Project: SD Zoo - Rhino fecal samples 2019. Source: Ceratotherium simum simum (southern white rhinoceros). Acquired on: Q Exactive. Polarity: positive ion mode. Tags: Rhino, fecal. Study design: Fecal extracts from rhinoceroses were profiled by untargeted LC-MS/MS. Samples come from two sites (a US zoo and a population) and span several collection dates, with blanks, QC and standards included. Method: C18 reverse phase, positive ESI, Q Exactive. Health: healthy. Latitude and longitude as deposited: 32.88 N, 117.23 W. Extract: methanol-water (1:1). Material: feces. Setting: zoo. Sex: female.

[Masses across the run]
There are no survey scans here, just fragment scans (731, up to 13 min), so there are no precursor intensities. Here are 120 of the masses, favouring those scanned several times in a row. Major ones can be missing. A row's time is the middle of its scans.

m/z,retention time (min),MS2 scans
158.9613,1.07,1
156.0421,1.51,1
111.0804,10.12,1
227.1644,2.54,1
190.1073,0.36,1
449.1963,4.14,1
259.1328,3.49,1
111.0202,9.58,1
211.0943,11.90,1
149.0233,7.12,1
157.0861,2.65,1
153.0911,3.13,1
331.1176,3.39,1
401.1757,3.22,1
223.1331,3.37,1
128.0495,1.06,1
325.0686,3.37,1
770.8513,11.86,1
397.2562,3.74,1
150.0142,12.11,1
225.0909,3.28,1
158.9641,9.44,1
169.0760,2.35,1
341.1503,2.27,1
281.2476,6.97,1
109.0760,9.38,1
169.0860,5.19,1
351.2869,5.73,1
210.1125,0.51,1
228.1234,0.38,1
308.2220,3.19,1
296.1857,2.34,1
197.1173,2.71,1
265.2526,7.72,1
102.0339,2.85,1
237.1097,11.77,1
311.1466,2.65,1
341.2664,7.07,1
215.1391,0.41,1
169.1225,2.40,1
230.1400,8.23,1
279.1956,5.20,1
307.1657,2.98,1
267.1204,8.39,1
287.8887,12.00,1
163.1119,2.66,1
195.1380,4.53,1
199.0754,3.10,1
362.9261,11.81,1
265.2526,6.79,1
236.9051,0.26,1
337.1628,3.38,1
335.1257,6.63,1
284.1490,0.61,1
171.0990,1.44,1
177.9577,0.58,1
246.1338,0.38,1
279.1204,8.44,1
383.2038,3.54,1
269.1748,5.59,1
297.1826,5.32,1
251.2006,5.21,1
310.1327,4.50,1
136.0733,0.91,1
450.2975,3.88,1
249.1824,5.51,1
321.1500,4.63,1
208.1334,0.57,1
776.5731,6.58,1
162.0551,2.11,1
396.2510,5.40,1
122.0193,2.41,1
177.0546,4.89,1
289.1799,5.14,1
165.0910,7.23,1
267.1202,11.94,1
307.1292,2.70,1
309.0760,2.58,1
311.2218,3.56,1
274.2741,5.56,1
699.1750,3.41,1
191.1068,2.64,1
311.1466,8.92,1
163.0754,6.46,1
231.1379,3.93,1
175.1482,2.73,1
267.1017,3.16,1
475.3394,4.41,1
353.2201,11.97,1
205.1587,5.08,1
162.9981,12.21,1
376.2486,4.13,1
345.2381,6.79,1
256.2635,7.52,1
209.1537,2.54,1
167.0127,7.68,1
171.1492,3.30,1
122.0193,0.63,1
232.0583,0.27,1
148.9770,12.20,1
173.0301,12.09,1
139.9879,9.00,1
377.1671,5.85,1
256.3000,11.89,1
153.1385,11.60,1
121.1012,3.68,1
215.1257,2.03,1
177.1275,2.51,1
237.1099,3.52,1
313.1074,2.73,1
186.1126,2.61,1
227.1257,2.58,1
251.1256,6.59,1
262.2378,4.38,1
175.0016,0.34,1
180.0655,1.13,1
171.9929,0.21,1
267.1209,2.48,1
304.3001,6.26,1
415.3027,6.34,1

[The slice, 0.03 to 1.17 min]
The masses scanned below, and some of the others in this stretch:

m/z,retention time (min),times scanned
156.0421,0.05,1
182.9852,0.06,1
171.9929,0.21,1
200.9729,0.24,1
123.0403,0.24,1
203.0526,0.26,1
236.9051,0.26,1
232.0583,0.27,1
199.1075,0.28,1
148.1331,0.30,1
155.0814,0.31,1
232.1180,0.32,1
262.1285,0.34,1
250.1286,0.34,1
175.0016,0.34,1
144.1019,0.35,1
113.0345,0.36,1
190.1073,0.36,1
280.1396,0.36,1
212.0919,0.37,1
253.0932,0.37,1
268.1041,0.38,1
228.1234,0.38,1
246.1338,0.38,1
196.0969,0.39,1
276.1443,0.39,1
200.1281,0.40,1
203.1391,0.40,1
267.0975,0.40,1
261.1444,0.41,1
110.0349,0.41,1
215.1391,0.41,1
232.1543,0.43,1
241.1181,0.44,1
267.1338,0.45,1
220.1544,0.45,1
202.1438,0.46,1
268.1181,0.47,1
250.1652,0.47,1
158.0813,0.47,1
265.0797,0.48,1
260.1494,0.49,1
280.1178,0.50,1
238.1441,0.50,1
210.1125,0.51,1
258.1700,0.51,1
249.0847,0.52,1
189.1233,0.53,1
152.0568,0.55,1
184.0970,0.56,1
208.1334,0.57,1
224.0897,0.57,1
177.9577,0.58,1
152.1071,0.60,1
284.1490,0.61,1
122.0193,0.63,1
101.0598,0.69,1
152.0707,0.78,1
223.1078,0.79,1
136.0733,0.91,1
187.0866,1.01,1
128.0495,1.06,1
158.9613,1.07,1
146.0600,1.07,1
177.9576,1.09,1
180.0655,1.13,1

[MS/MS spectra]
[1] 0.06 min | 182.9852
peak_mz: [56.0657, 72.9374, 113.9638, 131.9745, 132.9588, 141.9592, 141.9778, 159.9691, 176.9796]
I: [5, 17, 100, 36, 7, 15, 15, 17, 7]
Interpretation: Reads as inorganic or metal-containing ion. (p = 0.80)

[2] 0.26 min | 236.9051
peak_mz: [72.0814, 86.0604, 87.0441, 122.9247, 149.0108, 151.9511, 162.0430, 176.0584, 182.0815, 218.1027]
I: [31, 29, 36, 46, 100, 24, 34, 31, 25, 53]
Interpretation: No confident match or formula.

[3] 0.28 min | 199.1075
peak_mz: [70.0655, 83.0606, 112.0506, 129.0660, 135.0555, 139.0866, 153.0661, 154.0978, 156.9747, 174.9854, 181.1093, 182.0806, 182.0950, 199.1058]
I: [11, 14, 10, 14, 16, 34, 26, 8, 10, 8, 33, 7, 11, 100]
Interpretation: Losses from the precursor: NH3 to 182.0806, C2H6O to 153.0661, C2H4O2 to 139.0866, C5H7NO3 to 70.0655. Small ions: 154.0978 C7H12N3O+, 153.0661 C7H9N2O2+, 139.0866 C7H11N2O+, 129.0660 C5H9N2O2+, 83.0606 C4H7N2+, 70.0655 C4H8N+. Commonly read as 70.0655 (proline immonium), though other structures fit.

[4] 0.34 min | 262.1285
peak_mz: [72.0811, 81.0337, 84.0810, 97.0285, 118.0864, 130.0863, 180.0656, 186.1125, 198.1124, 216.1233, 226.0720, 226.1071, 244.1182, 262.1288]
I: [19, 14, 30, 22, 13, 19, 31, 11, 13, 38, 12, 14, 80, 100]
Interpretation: C11H20NO6+; most likely C11H19NO6 as [M+H]+. No structure assigned. (p = 0.74).
Assigned peaks:
  262.1288: C11H20NO6+ precursor
  244.1182: C11H18NO5+
  226.1071: C11H16NO4+
  216.1233: C10H18NO4+
  198.1124: C10H16NO3+
  186.1125: C9H16NO3+
  180.0656: C9H10NO3+
  130.0863: C6H12NO2+
  118.0864: C5H12NO2+
  97.0285: C5H5O2+
  84.0810: C5H10N+
  81.0337: C5H5O+
  72.0811: C4H10N+

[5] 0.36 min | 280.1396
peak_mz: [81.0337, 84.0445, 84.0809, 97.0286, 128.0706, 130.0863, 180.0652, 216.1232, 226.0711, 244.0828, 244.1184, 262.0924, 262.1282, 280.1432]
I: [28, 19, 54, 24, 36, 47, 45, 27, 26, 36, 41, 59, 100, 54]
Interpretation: Losses from the precursor: H2O to 262.1282, 2 H2O to 244.1184, CH2O2 + H2O to 216.1232. Small ions: 130.0863 C6H12NO2+, 128.0706 C6H10NO2+, 84.0809 C5H10N+, 84.0445 C4H6NO+. Commonly read as 84.0809 (lysine or pipecolate immonium), 84.0445 (glutamate or glutamine fragment), though other structures fit.

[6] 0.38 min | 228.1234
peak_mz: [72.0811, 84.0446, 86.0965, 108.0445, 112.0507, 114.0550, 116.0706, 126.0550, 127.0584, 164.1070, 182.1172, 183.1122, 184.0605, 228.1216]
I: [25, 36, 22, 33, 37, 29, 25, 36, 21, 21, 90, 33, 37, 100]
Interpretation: Losses from the precursor: CH2O2 to 182.1172, CH2O2 + H2O to 164.1070. Small ions: 164.1070 C10H14NO+, 126.0550 C6H8NO2+, 116.0706 C5H10NO2+, 114.0550 C5H8NO2+, 108.0445 C6H6NO+, 86.0965 C5H12N+, 84.0446 C4H6NO+, 72.0811 C4H10N+. Commonly read as 86.0965 (leucine or isoleucine immonium), 84.0446 (glutamate or glutamine fragment), though other structures fit.

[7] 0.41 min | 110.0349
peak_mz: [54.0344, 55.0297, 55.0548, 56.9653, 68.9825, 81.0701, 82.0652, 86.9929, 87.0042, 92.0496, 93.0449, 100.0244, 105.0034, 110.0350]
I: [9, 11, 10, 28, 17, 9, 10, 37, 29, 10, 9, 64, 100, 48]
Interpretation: Composition C4H4N3O+; not identified further. May be an in-source fragment. Some main peaks are unassigned, so the spectrum may be mixed.

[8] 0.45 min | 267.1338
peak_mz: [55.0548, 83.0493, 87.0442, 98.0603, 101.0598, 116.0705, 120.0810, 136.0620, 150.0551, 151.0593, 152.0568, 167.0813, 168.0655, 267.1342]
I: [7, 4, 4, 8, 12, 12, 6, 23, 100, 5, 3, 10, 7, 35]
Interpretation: Best ion formula, uncertain: C13H19N2O4+. This ion alone may not settle the call. (p = 0.79).
Assigned peaks:
  267.1342: C13H19N2O4+ precursor
  168.0655: C8H10NO3+
  167.0813: C8H11N2O2+
  150.0551: C8H8NO2+
  120.0810: C8H10N+
  116.0705: C5H10NO2+
  101.0598: C5H9O2+
  98.0603: C5H8NO+
  55.0548: C4H7+

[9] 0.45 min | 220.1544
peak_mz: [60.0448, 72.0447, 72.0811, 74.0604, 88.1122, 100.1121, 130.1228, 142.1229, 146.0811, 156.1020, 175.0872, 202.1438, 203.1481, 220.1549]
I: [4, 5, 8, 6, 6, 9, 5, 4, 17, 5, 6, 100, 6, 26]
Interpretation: C10H22NO4+; most likely C10H21NO4 as [M+H]+. No structure assigned. (p = 0.95).
Assigned peaks:
  220.1549: C10H22NO4+ precursor
  202.1438: C10H20NO3+
  156.1020: C8H14NO2+
  146.0811: C6H12NO3+
  142.1229: C8H16NO+
  130.1228: C7H16NO+
  100.1121: C6H14N+
  88.1122: C5H14N+
  74.0604: C3H8NO+
  72.0811: C4H10N+
  72.0447: C3H6NO+
  60.0448: C2H6NO+

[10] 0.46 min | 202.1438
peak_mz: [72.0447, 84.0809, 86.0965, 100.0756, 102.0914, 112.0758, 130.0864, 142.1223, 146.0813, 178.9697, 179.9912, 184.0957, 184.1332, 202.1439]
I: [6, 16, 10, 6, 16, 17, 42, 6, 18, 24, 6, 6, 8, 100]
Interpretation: C10H20NO3+; most likely C10H19NO3 as [M+H]+. No structure assigned. (p = 0.82).
Possible structures for C10H19NO3 [M+H]+ (probability):
  CC(=O)CC(C)NC(C(=O)O)C(C)C: 30%
  none of these: 70%
Assigned peaks:
  202.1439: C10H20NO3+ precursor
  184.1332: C10H18NO2+
  146.0813: C6H12NO3+
  142.1223: C8H16NO+
  130.0864: C6H12NO2+
  112.0758: C6H10NO+
  102.0914: C5H12NO+
  100.0756: C5H10NO+
  86.0965: C5H12N+
  84.0809: C5H10N+
  72.0447: C3H6NO+

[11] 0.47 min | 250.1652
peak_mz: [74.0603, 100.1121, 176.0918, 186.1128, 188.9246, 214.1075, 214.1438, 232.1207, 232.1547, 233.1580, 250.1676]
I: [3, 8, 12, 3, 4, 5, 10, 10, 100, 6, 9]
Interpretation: C11H24NO5+; most likely C11H23NO5 as [M+H]+. No structure assigned. (p = 0.94).
Possible structures for C11H23NO5 [M+H]+ (probability):
  3,4,5,6-tetrahydroxy-2-(pentylamino)hexanal, CCCCCNC(C=O)C(O)C(O)C(O)CO: 9%
  CC(C)CCNCC1OC(O)(CO)C(O)C1O: 4%
  CC(C)CCNC(C=O)C(O)C(O)C(O)CO (in silico): 3%
  none of these: 84%
Assigned peaks:
  250.1676: C11H24NO5+ precursor
  232.1547: C11H22NO4+
  214.1438: C11H20NO3+
  176.0918: C7H14NO4+
  100.1121: C6H14N+

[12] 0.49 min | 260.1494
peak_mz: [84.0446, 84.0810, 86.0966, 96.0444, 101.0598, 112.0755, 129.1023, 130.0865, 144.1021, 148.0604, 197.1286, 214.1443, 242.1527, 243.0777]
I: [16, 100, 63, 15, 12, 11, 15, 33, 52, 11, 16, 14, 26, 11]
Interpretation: Losses from the precursor: CH2O2 to 214.1443. Candidate ion formulas, none certain: C12H22NO5+, score 0.80. The first would be C12H21NO5 as [M+H]+. If C12H22NO5+: assigned ions: 214.1443 C11H20NO3+, 148.0604 C5H10NO4+, 144.1021 C7H14NO2+, 130.0865 C6H12NO2+, 112.0755 C6H10NO+, 101.0598 C5H9O2+, 96.0444 C5H6NO+, 86.0966 C5H12N+, 84.0810 C5H10N+, 84.0446 C4H6NO+.

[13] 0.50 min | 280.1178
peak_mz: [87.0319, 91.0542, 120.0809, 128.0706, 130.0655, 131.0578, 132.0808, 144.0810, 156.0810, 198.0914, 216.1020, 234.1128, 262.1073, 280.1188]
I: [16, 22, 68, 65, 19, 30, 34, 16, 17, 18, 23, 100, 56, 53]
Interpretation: Composition C14H18NO5+; not identified further. (p = 0.99).
Possible structures for C14H19NO6 [M+H-H2O]+ (probability):
  O=C(O)C(Cc1ccccc1)NCC(=O)C(O)C(O)CO: 27%
  O=C(O)C(Cc1ccccc1)NCC1(O)OCC(O)C1O: 11%
  none of these: 62%
Assigned peaks:
  280.1188: C14H18NO5+ precursor
  262.1073: C14H16NO4+
  234.1128: C13H16NO3+
  216.1020: C13H14NO2+
  198.0914: C13H12NO+
  156.0810: C11H10N+
  144.0810: C10H10N+
  132.0808: C9H10N+
  130.0655: C9H8N+
  128.0706: C6H10NO2+
  120.0809: C8H10N+
  91.0542: C7H7+

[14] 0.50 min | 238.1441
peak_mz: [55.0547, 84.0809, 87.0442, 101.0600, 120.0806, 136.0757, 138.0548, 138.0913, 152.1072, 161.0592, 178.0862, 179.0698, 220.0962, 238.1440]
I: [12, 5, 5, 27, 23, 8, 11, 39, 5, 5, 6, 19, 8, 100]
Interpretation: Composition C13H20NO3+; not identified further. (p = 0.99).
Possible structures for C13H19NO3 [M+H]+ (probability):
  7-Angelylretronecine, CC=C(C)C(=O)OC1CCN2CC=C(CO)C12: 38%
  CC=C(C)C(=O)OCC1=CCN2CCC(O)C12: 7%
  CC=C(C)C(=O)OCC1=CCN2CC(O)CC12: 6%
  CC=C(C)C(=O)OC1CC2C(CO)=CCN2C1: 5%
  none of these: 44%
Assigned peaks:
  238.1440: C13H20NO3+ precursor
  179.0698: C10H11O3+
  178.0862: C10H12NO2+
  161.0592: C10H9O2+
  152.1072: C9H14NO+
  138.0913: C8H12NO+
  138.0548: C7H8NO2+
  136.0757: C8H10NO+
  120.0806: C8H10N+
  101.0600: C5H9O2+
  87.0442: C4H7O2+
  84.0809: C5H10N+
  55.0547: C4H7+

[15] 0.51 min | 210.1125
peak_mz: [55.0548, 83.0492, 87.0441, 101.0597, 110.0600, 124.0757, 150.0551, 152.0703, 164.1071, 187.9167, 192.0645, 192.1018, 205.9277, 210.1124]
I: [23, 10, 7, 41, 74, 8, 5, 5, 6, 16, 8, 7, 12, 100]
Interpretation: Composition C11H16NO3+; not identified further. (p = 0.99).
Assigned peaks:
  210.1124: C11H16NO3+ precursor
  192.1018: C11H14NO2+
  164.1071: C10H14NO+
  152.0703: C8H10NO2+
  150.0551: C8H8NO2+
  124.0757: C7H10NO+
  110.0600: C6H8NO+
  101.0597: C5H9O2+
  87.0441: C4H7O2+
  83.0492: C5H7O+
  55.0548: C4H7+

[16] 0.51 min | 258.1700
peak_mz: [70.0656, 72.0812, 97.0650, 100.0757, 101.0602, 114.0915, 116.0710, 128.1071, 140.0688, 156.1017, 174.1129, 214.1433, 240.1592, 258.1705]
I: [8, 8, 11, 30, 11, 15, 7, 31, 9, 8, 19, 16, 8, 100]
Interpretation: Composition C13H24NO4+; not identified further. (p = 0.93).
Assigned peaks:
  258.1705: C13H24NO4+ precursor
  240.1592: C13H22NO3+
  214.1433: C11H20NO3+
  174.1129: C8H16NO3+
  156.1017: C8H14NO2+
  128.1071: C7H14NO+
  116.0710: C5H10NO2+
  114.0915: C6H12NO+
  101.0602: C5H9O2+
  100.0757: C5H10NO+
  97.0650: C6H9O+
  72.0812: C4H10N+
  70.0656: C4H8N+

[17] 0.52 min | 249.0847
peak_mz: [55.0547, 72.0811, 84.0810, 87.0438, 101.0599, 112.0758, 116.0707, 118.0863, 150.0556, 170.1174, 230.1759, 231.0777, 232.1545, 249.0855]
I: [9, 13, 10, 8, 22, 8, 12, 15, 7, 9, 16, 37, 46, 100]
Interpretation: Composition C10H14N2NaO4+; not identified further. This ion alone may not settle the call.

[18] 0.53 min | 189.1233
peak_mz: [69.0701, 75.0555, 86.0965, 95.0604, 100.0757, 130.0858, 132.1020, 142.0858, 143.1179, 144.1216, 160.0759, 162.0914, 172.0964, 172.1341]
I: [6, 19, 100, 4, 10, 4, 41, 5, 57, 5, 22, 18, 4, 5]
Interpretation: C8H17N2O3+; most likely C8H16N2O3 as [M+H]+. No structure assigned. (p = 0.93).
Possible structures for C8H16N2O3 [M+H]+ (probability):
  Gly-Ile, CCC(C)C(NC(=O)CN)C(=O)O: 15%
  Gly-Leu, CC(C)CC(NC(=O)CN)C(=O)O: 12%
  none of these: 73%
Assigned peaks:
  172.0964: C8H14NO3+
  143.1179: C7H15N2O+
  142.0858: C7H12NO2+
  132.1020: C6H14NO2+
  130.0858: C6H12NO2+
  100.0757: C5H10NO+
  95.0604: C5H7N2+
  86.0965: C5H12N+
  75.0555: C2H7N2O+
  69.0701: C5H9+

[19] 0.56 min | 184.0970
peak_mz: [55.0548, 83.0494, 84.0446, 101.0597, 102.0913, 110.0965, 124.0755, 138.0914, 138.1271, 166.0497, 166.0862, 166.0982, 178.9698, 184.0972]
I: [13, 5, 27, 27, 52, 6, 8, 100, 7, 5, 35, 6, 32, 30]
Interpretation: Composition C9H14NO3+; not identified further. (p = 1.00).
Assigned peaks:
  184.0972: C9H14NO3+ precursor
  166.0862: C9H12NO2+
  138.0914: C8H12NO+
  124.0755: C7H10NO+
  110.0965: C7H12N+
  102.0913: C5H12NO+
  101.0597: C5H9O2+
  84.0446: C4H6NO+
  83.0494: C5H7O+
  55.0548: C4H7+

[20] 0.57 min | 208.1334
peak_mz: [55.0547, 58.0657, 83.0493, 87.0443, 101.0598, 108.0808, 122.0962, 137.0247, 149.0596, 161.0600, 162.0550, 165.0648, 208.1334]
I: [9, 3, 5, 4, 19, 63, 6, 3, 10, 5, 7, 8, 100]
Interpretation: Composition C12H18NO2+; not identified further. (p = 1.00).
Assigned peaks:
  208.1334: C12H18NO2+ precursor
  149.0596: C9H9O2+
  122.0962: C8H12N+
  108.0808: C7H10N+
  101.0598: C5H9O2+
  87.0443: C4H7O2+
  83.0493: C5H7O+
  55.0547: C4H7+

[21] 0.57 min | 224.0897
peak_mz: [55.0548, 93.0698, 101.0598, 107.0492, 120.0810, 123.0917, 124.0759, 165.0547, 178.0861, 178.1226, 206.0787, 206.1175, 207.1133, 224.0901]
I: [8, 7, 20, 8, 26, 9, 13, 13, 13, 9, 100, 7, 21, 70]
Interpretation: Losses from the precursor: H2O to 206.0787. Small ions: 124.0759 C7H10NO+, 101.0598 C5H9O2+, 93.0698 C7H9+. Candidate ion formulas, none certain: C9H15NNaO4+, score 0.31.

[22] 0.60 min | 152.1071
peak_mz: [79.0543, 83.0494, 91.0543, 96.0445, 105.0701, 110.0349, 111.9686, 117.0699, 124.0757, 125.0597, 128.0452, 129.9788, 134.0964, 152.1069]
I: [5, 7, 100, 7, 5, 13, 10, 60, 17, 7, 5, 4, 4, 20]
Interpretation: Composition C9H14NO+; not identified further. (p = 1.00).
Assigned peaks:
  152.1069: C9H14NO+ precursor
  134.0964: C9H12N+
  124.0757: C7H10NO+
  117.0699: C9H9+
  105.0701: C8H9+
  96.0445: C5H6NO+
  91.0543: C7H7+
  83.0494: C5H7O+
  79.0543: C6H7+

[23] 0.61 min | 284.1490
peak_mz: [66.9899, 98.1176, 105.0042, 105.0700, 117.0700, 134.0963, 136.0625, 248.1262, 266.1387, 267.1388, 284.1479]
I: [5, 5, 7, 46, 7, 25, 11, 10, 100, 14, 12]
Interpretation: C14H22NO5+; most likely C14H21NO5 as [M+H]+. No structure assigned. (p = 0.97).
Possible structures for C14H21NO5 [M+H]+ (probability):
  3,4,5,6-tetrahydroxy-2-(2-phenylethylamino)hexanal, O=CC(NCCc1ccccc1)C(O)C(O)C(O)CO: 14%
  OCC1OC(O)(CNCCc2ccccc2)C(O)C1O (in silico): 5%
  OC1COC(O)(CNCCc2ccccc2)C(O)C1O (in silico): 5%
  OCC1(O)OC(CNCCc2ccccc2)C(O)C1O: 3%
  none of these: 73%
Assigned peaks:
  284.1479: C14H22NO5+ precursor
  266.1387: C14H20NO4+
  134.0963: C9H12N+
  117.0700: C9H9+
  105.0700: C8H9+

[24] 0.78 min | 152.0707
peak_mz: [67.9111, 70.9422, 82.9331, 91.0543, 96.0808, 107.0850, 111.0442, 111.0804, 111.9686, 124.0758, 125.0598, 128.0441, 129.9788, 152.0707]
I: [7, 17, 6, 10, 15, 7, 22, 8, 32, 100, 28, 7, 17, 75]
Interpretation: Composition C8H10NO2+; not identified further. A better scan would help confirm this. (p = 0.97).
Assigned peaks:
  152.0707: C8H10NO2+ precursor
  125.0598: C7H9O2+
  124.0758: C7H10NO+
  111.0442: C6H7O2+
  96.0808: C6H10N+
  91.0543: C7H7+

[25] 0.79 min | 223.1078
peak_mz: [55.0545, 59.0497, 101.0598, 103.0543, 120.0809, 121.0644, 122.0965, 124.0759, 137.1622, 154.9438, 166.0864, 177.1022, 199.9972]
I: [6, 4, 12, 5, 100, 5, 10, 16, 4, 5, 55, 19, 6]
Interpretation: [M+H]+ of C11H14N2O3: Glycyl-phenylalanine, NCC(=O)NC(Cc1ccccc1)C(=O)O, or an isomer much like it. (p = 0.90). Likely class: Carboxylic acids and derivatives.
Assigned peaks:
  177.1022: C10H13N2O+
  166.0864: C9H12NO2+
  124.0759: C7H10NO+
  122.0965: C8H12N+
  121.0644: C8H9O+
  120.0809: C8H10N+
  103.0543: C8H7+
  101.0598: C5H9O2+
  55.0545: C4H7+

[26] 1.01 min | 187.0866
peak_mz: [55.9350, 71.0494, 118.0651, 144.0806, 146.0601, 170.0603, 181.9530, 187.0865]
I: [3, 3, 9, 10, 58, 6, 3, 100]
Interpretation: Composition C11H11N2O+; not identified further. (p = 1.00).
Assigned peaks:
  187.0865: C11H11N2O+ precursor
  170.0603: C11H8NO+
  146.0601: C9H8NO+
  144.0806: C10H10N+
  118.0651: C8H8N+
  71.0494: C4H7O+

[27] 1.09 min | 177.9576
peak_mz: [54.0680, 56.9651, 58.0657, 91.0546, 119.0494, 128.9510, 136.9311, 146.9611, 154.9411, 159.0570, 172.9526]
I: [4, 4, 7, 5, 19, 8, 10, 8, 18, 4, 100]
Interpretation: Reads as inorganic or metal-containing ion. (p = 0.80)

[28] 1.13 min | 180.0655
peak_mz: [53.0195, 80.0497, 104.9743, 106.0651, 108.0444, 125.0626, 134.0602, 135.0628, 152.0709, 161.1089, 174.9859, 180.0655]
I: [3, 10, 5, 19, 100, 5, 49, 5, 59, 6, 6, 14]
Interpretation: Composition C9H10NO3+; not identified further. (p = 1.00).
Possible structures (probability):
  2-[2-formyl-5-(hydroxymethyl)pyrrol-1-yl]propanoic acid, CC(C(=O)O)n1c(C=O)ccc1CO as [M+H-H2O]+ (in silico): 17%
  CC1C(=O)OCc2ccc(C=O)n21 as [M+H]+: 4%
  none of these: 79%
Assigned peaks:
  180.0655: C9H10NO3+ precursor
  152.0709: C8H10NO2+
  134.0602: C8H8NO+
  108.0444: C6H6NO+
  106.0651: C7H8N+
  80.0497: C5H6N+

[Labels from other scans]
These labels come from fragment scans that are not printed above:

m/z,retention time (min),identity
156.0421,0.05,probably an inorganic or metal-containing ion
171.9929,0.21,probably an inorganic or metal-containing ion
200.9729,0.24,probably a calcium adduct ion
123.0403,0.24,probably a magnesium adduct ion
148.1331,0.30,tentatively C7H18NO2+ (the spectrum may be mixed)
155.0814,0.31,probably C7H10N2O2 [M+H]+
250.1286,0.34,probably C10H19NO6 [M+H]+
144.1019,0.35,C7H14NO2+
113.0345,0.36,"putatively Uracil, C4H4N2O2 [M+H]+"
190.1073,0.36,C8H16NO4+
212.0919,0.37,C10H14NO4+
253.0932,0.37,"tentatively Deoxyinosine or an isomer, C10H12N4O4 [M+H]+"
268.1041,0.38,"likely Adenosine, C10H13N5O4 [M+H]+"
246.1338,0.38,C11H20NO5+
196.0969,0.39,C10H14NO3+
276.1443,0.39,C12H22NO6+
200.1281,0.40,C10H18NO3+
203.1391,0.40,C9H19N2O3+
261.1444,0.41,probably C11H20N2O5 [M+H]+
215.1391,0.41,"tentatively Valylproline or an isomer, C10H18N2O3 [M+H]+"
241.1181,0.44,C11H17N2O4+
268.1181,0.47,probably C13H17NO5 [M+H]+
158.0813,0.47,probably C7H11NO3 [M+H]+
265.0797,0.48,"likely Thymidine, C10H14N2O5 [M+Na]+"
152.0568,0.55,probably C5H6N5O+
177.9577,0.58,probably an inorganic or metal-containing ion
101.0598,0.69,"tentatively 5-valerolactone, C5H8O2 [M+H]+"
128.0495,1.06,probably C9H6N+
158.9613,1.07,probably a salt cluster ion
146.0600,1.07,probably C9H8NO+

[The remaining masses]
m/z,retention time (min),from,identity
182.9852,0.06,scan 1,probably an inorganic or metal-containing ion
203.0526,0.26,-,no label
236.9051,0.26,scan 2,no label
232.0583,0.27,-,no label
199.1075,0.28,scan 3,no label
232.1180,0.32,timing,probably [M+H-H2O]+ of the molecule that gives 250.1286 (C10H19NO6)
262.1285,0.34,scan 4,probably C11H19NO6 [M+H]+
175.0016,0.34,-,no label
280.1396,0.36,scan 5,no label
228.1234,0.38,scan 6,no label
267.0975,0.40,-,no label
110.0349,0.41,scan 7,probably C4H4N3O+ (the spectrum may be mixed)
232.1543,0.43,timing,probably [M+H-H2O]+ of the molecule that gives 250.1652 (C11H23NO5)
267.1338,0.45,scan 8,tentatively C13H19N2O4+
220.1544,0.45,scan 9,probably C10H21NO4 [M+H]+
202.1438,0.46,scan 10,probably C10H19NO3 [M+H]+
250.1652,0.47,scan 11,probably C11H23NO5 [M+H]+
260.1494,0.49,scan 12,no label
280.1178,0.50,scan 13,C14H18NO5+
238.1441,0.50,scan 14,C13H20NO3+
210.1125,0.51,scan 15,C11H16NO3+
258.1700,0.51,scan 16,C13H24NO4+
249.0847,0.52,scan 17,probably C10H14N2NaO4+
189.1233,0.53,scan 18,probably C8H16N2O3 [M+H]+
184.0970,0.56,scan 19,C9H14NO3+
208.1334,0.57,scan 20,C12H18NO2+
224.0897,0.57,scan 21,no label
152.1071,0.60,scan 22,C9H14NO+
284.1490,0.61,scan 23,probably C14H21NO5 [M+H]+
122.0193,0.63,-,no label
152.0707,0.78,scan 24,probably C8H10NO2+
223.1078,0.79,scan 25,"Glycyl-phenylalanine or an isomer, C11H14N2O3 [M+H]+"
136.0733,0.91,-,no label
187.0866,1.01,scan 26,C11H11N2O+
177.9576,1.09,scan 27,probably an inorganic or metal-containing ion
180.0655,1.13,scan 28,C9H10NO3+

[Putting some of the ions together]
- At 0.34 min, 2 masses probably come from one molecule, C10H19NO6: 250.1286 [M+H]+ and 232.1180 [M+H-H2O]+.
- At 0.47 min, 2 masses probably come from one molecule, C11H23NO5: 250.1652 [M+H]+ and 232.1543 [M+H-H2O]+.